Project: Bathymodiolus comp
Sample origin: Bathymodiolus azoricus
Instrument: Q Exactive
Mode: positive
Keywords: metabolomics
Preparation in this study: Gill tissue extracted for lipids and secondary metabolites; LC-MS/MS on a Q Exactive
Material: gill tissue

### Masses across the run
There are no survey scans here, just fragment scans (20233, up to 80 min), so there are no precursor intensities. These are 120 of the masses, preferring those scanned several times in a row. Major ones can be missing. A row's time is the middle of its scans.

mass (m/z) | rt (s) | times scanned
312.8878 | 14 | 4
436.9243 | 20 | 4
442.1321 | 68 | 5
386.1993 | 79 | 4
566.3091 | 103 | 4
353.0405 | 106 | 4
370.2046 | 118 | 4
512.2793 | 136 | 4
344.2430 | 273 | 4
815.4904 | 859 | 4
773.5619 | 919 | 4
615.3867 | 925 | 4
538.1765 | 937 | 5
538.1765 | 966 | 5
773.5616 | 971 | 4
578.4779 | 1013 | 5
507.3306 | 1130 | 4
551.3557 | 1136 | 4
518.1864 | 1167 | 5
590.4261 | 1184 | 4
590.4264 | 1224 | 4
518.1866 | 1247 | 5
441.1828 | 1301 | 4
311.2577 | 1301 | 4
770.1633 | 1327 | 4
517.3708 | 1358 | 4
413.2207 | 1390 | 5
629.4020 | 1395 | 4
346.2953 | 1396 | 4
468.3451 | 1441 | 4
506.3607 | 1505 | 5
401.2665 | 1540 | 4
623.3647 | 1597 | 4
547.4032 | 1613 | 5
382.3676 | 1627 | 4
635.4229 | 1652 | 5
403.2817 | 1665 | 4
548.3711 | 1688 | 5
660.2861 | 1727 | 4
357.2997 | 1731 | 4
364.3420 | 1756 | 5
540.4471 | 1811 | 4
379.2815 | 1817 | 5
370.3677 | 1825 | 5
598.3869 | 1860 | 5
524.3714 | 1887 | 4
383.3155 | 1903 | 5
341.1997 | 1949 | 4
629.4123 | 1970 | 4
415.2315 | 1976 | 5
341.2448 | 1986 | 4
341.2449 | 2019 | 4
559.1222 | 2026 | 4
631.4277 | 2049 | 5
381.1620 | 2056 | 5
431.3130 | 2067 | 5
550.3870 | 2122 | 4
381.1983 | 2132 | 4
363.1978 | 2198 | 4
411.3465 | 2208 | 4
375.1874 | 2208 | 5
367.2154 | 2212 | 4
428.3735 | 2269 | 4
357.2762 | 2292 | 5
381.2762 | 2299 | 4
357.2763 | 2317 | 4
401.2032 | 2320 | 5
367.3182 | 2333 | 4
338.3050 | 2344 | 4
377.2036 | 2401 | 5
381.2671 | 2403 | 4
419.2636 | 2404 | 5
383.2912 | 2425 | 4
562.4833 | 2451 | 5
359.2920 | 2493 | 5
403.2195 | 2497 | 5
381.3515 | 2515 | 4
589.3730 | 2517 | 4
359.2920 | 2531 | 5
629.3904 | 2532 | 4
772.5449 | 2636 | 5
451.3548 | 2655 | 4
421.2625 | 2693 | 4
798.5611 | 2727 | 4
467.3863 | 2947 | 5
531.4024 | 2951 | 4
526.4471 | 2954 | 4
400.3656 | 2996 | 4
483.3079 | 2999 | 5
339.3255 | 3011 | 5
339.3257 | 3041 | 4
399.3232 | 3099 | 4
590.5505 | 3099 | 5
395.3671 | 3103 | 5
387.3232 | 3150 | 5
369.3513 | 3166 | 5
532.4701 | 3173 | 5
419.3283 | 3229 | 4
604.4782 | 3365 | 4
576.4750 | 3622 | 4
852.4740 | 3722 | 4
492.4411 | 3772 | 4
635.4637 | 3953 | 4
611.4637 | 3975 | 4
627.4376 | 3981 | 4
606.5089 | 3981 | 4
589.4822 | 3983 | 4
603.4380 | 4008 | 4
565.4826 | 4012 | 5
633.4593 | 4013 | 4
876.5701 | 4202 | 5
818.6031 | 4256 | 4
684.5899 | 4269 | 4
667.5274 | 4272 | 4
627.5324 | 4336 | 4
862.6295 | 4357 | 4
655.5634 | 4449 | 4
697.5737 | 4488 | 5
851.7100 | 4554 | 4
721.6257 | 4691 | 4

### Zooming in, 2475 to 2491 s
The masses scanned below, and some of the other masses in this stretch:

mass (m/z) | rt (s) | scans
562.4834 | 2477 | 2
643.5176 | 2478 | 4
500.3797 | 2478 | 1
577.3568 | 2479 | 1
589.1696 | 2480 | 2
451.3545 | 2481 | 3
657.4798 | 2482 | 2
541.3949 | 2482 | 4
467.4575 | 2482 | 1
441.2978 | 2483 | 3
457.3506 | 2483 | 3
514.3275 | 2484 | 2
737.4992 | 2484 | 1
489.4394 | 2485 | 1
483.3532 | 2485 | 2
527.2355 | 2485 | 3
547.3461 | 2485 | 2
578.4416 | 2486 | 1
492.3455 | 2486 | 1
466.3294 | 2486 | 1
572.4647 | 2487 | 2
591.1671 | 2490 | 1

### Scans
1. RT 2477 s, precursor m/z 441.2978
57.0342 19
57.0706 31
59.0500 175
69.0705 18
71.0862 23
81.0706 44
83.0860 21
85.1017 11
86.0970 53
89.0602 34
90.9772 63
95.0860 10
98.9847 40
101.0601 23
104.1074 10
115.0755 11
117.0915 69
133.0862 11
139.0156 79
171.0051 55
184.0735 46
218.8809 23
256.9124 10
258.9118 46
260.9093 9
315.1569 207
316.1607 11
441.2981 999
By mass alone: 133.0862 C6H13O3+, 117.0915 C6H13O2+, 115.0755 C6H11O2+, 101.0601 C5H9O2+, 95.0860 C7H11+, 89.0602 C4H9O2+, 86.0970 C5H12N+, 85.1017 C6H13+, 83.0860 C6H11+, 81.0706 C6H9+, 71.0862 C5H11+, 69.0705 C5H9+, 57.0706 C4H9+, 57.0342 C3H5O+. Possible markers: 89.0602 (polyethylene glycol unit).

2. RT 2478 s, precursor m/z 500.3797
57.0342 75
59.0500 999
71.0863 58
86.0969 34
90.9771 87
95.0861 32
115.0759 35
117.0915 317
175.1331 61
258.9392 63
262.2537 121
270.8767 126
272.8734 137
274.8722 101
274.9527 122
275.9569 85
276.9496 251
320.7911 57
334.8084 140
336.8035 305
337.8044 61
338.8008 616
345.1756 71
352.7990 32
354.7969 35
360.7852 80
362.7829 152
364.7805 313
Composition C24H54NO9+; not identified further. Another ion of the same compound would help confirm this. Some main peaks are unassigned, so the spectrum may be mixed.

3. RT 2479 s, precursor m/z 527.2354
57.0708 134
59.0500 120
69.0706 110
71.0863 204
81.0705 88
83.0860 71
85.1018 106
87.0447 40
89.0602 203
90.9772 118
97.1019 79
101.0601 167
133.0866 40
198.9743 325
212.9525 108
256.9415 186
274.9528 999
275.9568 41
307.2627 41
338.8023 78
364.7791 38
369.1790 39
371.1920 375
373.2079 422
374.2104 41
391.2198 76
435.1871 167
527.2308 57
By mass alone: 101.0601 C5H9O2+, 97.1019 C7H13+, 89.0602 C4H9O2+, 85.1018 C6H13+, 83.0860 C6H11+, 81.0705 C6H9+, 71.0863 C5H11+, 69.0706 C5H9+. Possible markers: 89.0602 (polyethylene glycol unit).

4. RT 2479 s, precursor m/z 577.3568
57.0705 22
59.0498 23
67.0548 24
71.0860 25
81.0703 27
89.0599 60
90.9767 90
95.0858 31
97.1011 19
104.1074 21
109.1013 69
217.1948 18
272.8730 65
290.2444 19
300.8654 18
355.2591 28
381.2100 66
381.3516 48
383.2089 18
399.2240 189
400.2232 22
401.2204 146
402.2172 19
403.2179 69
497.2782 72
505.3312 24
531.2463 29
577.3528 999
By mass alone: 109.1013 C8H13+, 104.1074 C5H14NO+, 97.1011 C7H13+, 95.0858 C7H11+, 89.0599 C4H9O2+, 81.0703 C6H9+, 71.0860 C5H11+, 67.0548 C5H7+, 59.0498 C3H7O+, 57.0705 C4H9+. Possible markers: 89.0599 (polyethylene glycol unit).

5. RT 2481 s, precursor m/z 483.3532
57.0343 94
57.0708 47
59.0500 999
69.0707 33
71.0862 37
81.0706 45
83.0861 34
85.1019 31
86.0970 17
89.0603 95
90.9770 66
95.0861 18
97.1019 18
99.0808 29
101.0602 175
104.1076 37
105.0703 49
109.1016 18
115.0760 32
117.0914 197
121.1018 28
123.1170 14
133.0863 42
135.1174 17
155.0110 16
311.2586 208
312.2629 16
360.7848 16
[M+H]+ of C24H50O9; probably PPG (8), CC(O)COC(C)COC(C)COC(C)COC(C)COC(C)COC(C)COC(C)CO or a near isomer. Likely class: Organooxygen compounds.
Peak assignments:
m/z 57.0343 C3H5O+
m/z 57.0708 C4H9+
m/z 59.0500 C3H7O+
m/z 81.0706 C6H9+
m/z 89.0603 C4H9O2+
m/z 101.0602 C5H9O2+
m/z 105.0703 C8H9+
m/z 117.0914 C6H13O2+
m/z 133.0863 C6H13O3+
Candidates for C24H50O9 [M+H]+, with the chance of each:
23% PPG (8), CC(O)COC(C)COC(C)COC(C)COC(C)COC(C)COC(C)COC(C)CO
13% CC(O)COC(C)COC(C)COC(C)COCC(C)OCC(C)OCC(C)OCC(C)O
64% something else

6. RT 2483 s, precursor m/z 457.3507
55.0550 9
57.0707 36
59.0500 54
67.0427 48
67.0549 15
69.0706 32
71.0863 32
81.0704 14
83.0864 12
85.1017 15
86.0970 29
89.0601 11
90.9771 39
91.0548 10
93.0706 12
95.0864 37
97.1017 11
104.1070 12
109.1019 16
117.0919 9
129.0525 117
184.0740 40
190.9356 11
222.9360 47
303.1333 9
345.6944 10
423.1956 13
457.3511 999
By mass alone: 117.0919 C6H13O2+, 109.1019 C8H13+, 104.1070 C5H14NO+, 97.1017 C7H13+, 95.0864 C7H11+, 93.0706 C7H9+, 91.0548 C7H7+, 89.0601 C4H9O2+, 86.0970 C5H12N+, 85.1017 C6H13+, 81.0704 C6H9+, 71.0863 C5H11+, 69.0706 C5H9+, 67.0549 C5H7+.

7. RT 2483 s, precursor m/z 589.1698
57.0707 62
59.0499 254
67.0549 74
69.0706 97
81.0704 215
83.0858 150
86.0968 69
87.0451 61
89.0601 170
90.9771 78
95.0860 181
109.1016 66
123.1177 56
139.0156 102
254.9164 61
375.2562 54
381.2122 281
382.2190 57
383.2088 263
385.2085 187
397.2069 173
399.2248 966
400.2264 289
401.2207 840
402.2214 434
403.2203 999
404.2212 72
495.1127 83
By mass alone: 123.1177 C9H15+, 109.1016 C8H13+, 95.0860 C7H11+, 89.0601 C4H9O2+, 86.0968 C5H12N+, 83.0858 C6H11+, 81.0704 C6H9+, 69.0706 C5H9+, 67.0549 C5H7+. Possible markers: 89.0601 (polyethylene glycol unit).

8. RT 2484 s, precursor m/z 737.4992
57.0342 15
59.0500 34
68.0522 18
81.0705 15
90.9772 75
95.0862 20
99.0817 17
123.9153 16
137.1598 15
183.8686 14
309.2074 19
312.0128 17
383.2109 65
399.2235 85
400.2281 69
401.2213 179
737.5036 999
By mass alone: 95.0862 C7H11+, 81.0705 C6H9+, 57.0342 C3H5O+.

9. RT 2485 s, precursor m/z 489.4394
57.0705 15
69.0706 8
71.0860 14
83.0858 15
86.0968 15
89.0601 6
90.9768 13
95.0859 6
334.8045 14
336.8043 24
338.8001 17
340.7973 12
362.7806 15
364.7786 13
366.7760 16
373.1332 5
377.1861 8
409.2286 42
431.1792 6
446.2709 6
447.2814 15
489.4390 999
Composition C29H58N2NaO2+; not identified further. Another ion of the same compound would help confirm this.

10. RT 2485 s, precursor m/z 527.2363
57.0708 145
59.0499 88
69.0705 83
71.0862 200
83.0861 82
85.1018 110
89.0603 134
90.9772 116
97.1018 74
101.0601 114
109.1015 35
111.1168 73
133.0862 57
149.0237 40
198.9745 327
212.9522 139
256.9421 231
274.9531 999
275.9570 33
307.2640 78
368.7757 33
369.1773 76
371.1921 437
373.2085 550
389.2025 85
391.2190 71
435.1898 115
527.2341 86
By mass alone: 133.0862 C6H13O3+, 111.1168 C8H15+, 101.0601 C5H9O2+, 97.1018 C7H13+, 89.0603 C4H9O2+, 85.1018 C6H13+, 83.0861 C6H11+, 71.0862 C5H11+, 69.0705 C5H9+.

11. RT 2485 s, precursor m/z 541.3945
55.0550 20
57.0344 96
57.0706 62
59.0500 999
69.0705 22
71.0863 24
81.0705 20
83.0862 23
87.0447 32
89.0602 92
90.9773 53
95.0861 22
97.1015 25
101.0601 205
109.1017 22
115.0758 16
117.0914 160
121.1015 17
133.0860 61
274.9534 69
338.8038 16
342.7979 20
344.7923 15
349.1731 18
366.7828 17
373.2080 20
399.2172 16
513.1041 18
[M+H]+ of C27H56O10; best candidate, uncertain: PPG (9), CC(O)COC(C)COC(C)COC(C)COC(C)COC(C)COC(C)COC(C)COC(C)CO. Likely class: Organooxygen compounds.
Peak assignments:
m/z 57.0344 C3H5O+
m/z 57.0706 C4H9+
m/z 59.0500 C3H7O+
m/z 89.0602 C4H9O2+
m/z 101.0601 C5H9O2+
m/z 117.0914 C6H13O2+
m/z 133.0860 C6H13O3+
Candidates for C27H56O10 [M+H]+, with the chance of each:
62% PPG (9), CC(O)COC(C)COC(C)COC(C)COC(C)COC(C)COC(C)COC(C)COC(C)CO
38% something else

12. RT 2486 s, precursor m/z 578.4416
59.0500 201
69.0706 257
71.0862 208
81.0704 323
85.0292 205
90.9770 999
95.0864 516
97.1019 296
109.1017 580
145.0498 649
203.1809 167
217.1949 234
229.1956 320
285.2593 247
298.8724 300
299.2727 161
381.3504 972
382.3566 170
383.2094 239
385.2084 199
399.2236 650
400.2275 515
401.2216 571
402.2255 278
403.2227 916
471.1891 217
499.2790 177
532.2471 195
C34H60NO6+; most likely C34H56O6 as [M+NH4]+. No structure assigned.

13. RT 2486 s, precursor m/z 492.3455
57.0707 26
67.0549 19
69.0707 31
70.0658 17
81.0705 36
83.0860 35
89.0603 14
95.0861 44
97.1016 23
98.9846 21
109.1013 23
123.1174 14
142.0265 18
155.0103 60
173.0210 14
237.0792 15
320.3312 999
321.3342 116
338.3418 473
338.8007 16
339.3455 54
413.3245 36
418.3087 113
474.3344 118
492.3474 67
Likely the lipid LPE O-20:2 (C25H50NO6P, [M+H]+).
Peak assignments:
m/z 95.0861 C7H11+
m/z 155.0103 C3H8O5P+
m/z 320.3312 C22H42N+
m/z 338.3418 C22H44NO+
m/z 418.3087 C22H45NO4P+ (loss of C3H6O2)
m/z 474.3344 C25H49NO5P+ (loss of H2O)
m/z 492.3474 C25H51NO6P+ precursor

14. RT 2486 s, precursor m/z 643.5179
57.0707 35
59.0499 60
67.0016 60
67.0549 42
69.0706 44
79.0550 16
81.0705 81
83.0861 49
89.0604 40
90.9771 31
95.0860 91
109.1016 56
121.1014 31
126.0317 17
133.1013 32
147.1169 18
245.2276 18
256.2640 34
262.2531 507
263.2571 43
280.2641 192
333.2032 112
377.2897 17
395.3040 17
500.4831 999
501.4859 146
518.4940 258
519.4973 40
Tentatively CCCCCCCCCC=CCCC=CC(O)C(COP(=O)(O)CCN)NC(=O)CCCCCCCCCCCCCCC or a related isomer (C36H71N2O5P, [M+H]+). Likely class: Sphingolipids.
Peak assignments:
m/z 59.0499 C3H7O+
m/z 67.0549 C5H7+
m/z 69.0706 C5H9+
m/z 81.0705 C6H9+
m/z 83.0861 C6H11+
m/z 95.0860 C7H11+
m/z 109.1016 C8H13+
m/z 262.2531 C18H32N+
m/z 280.2641 C18H34NO+
m/z 500.4831 C34H62NO+
m/z 518.4940 C34H64NO2+
Candidates for C36H71N2O5P [M+H]+, with the chance of each:
38% CCCCCCCCCC=CCCC=CC(O)C(COP(=O)(O)CCN)NC(=O)CCCCCCCCCCCCCCC
62% something else

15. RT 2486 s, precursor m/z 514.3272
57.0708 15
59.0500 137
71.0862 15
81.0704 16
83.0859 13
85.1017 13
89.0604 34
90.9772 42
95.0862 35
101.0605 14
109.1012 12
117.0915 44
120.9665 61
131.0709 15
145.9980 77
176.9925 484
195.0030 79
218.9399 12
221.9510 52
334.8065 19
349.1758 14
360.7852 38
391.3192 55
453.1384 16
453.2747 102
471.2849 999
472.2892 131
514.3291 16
Likely the lipid LPE O-20:2 (C25H50NO6P, [M+Na]+).
Peak assignments:
m/z 59.0500 C3H7O+
m/z 117.0915 C6H13O2+
m/z 145.9980 C2H6NNaO3P+
m/z 176.9925 C3H7NaO5P+
m/z 195.0030 C3H9NaO6P+
m/z 391.3192 C23H44NaO3+
m/z 453.2747 C23H43NaO5P+ (loss of C2H7NO)
m/z 471.2849 C23H45NaO6P+ (loss of C2H5N)
m/z 514.3291 C25H50NNaO6P+ precursor

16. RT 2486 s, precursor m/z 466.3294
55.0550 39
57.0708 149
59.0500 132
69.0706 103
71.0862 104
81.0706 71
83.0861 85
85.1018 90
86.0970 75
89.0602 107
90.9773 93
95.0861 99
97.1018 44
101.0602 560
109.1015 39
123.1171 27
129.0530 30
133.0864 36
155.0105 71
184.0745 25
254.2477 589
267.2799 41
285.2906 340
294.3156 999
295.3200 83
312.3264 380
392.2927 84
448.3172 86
C23H49NO6P+; most likely C23H48NO6P as [M+H]+. No structure assigned. Likely class: Glycerophospholipids.
Peak assignments:
m/z 57.0708 C4H9+
m/z 59.0500 C3H7O+
m/z 69.0706 C5H9+
m/z 71.0862 C5H11+
m/z 81.0706 C6H9+
m/z 83.0861 C6H11+
m/z 85.1018 C6H13+
m/z 86.0970 C5H12N+
m/z 95.0861 C7H11+
m/z 97.1018 C7H13+
m/z 101.0602 C5H9O2+
m/z 155.0105 C3H8O5P+
m/z 254.2477 C16H32NO+
m/z 294.3156 C20H40N+
m/z 312.3264 C20H42NO+
m/z 392.2927 C20H43NO4P+ (loss of C3H6O2)

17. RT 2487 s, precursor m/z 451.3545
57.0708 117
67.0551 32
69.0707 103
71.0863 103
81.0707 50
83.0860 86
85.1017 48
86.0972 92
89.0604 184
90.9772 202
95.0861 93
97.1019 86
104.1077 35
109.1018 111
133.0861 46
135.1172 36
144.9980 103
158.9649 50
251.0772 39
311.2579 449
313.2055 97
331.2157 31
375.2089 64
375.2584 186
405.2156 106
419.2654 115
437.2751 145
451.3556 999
By mass alone: 135.1172 C10H15+, 133.0861 C6H13O3+, 109.1018 C8H13+, 104.1077 C5H14NO+, 97.1019 C7H13+, 95.0861 C7H11+, 89.0604 C4H9O2+, 86.0972 C5H12N+, 85.1017 C6H13+, 83.0860 C6H11+, 81.0707 C6H9+. Possible markers: 89.0604 (polyethylene glycol unit).

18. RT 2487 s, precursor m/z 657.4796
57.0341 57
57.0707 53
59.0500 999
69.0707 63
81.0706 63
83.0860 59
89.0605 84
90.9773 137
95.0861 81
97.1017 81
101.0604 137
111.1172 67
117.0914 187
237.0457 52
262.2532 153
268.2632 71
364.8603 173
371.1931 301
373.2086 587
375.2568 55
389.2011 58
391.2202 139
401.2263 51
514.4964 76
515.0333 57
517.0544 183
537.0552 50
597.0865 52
Likely PPG (11), CC(O)COC(C)COC(C)COC(C)COC(C)COC(C)COC(C)COC(C)COC(C)COC(C)COC(C)CO (C33H68O12, [M+H]+). This scan alone may not settle the call.
Peak assignments:
m/z 57.0341 C3H5O+
m/z 57.0707 C4H9+
m/z 59.0500 C3H7O+
m/z 69.0707 C5H9+
m/z 81.0706 C6H9+
m/z 83.0860 C6H11+
m/z 89.0605 C4H9O2+ (piece *COC(C)CO)
m/z 95.0861 C7H11+
m/z 97.1017 C7H13+
m/z 101.0604 C5H9O2+
m/z 111.1172 C8H15+
m/z 117.0914 C6H13O2+
m/z 371.1931 C15H31O10+
m/z 373.2086 C15H33O10+
Candidates for C33H68O12 [M+H]+, with the chance of each:
76% PPG (11), CC(O)COC(C)COC(C)COC(C)COC(C)COC(C)COC(C)COC(C)COC(C)COC(C)COC(C)CO
24% something else

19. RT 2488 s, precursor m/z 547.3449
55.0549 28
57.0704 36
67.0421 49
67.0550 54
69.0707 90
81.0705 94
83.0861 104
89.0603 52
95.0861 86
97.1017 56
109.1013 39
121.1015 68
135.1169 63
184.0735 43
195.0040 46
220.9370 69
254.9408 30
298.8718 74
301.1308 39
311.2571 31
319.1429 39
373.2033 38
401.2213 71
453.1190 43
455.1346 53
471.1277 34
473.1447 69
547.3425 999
By mass alone: 135.1169 C10H15+, 121.1015 C9H13+, 109.1013 C8H13+, 97.1017 C7H13+, 95.0861 C7H11+, 89.0603 C4H9O2+, 83.0861 C6H11+, 81.0705 C6H9+, 67.0550 C5H7+, 57.0704 C4H9+, 55.0549 C4H7+. Possible markers: 89.0603 (polyethylene glycol unit).

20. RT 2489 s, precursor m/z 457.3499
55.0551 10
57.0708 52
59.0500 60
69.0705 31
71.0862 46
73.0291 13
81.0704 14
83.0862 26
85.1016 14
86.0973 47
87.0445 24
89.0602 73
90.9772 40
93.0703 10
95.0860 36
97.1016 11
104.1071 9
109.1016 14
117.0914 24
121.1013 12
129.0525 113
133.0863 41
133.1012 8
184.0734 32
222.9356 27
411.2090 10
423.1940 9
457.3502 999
By mass alone: 133.1012 C10H13+, 133.0863 C6H13O3+, 121.1013 C9H13+, 117.0914 C6H13O2+, 109.1016 C8H13+, 104.1071 C5H14NO+, 97.1016 C7H13+, 95.0860 C7H11+, 93.0703 C7H9+, 89.0602 C4H9O2+, 87.0445 C4H7O2+, 85.1016 C6H13+, 83.0862 C6H11+, 81.0704 C6H9+, 73.0291 C3H5O2+, 71.0862 C5H11+, 69.0705 C5H9+. Possible markers: 133.0863 (polyethylene glycol unit), 89.0602 (polyethylene glycol unit).

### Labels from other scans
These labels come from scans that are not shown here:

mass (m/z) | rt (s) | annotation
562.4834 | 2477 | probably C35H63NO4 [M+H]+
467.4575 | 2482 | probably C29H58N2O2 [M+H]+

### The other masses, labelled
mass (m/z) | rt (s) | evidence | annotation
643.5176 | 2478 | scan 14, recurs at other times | tentatively CCCCCCCCCC=CCCC=CC(O)C(COP(=O)(O)CCN)NC(=O)CCCCCCCCCCCCCCC or an isomer, C36H71N2O5P [M+H]+ (perhaps background, or a peak's tail)
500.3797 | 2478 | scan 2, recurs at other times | probably C24H54NO9+ (the spectrum may be mixed) (perhaps background, or a peak's tail)
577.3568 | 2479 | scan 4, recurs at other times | not assigned (perhaps background, or a peak's tail)
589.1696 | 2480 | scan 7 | not assigned
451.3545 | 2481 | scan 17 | not assigned
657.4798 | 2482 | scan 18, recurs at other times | likely PPG (11), C33H68O12 [M+H]+, usually a lab contaminant (perhaps background, or a peak's tail)
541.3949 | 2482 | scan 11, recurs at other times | tentatively PPG (9), C27H56O10 [M+H]+, usually a lab contaminant (perhaps background, or a peak's tail)
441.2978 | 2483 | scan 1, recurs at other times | not assigned (perhaps background, or a peak's tail)
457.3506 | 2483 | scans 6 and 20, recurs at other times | not assigned (perhaps background, or a peak's tail)
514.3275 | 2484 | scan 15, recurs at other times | likely LPE O-20:2, C25H50NO6P [M+Na]+ (perhaps background, or a peak's tail)
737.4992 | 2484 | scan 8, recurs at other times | not assigned (perhaps background, or a peak's tail)
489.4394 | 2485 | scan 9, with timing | probably [M+Na]+ of the molecule that gives 467.4575 (C29H58N2O2)
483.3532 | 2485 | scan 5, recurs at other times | likely PPG (8) or an isomer, C24H50O9 [M+H]+, usually a lab contaminant (perhaps background, or a peak's tail)
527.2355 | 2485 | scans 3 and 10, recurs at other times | not assigned (perhaps background, or a peak's tail)
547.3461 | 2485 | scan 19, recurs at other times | not assigned (perhaps background, or a peak's tail)
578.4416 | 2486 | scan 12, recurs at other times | probably C34H56O6 [M+NH4]+ (perhaps background, or a peak's tail)
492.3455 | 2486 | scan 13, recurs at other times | likely LPE O-20:2, C25H50NO6P [M+H]+ (perhaps background, or a peak's tail)
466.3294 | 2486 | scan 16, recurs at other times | probably C23H48NO6P [M+H]+ (perhaps background, or a peak's tail)
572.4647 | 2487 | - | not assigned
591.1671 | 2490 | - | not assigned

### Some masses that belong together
- At 2482 s, 2 masses probably come from one molecule, C29H58N2O2: 467.4575 [M+H]+ and 489.4394 [M+Na]+.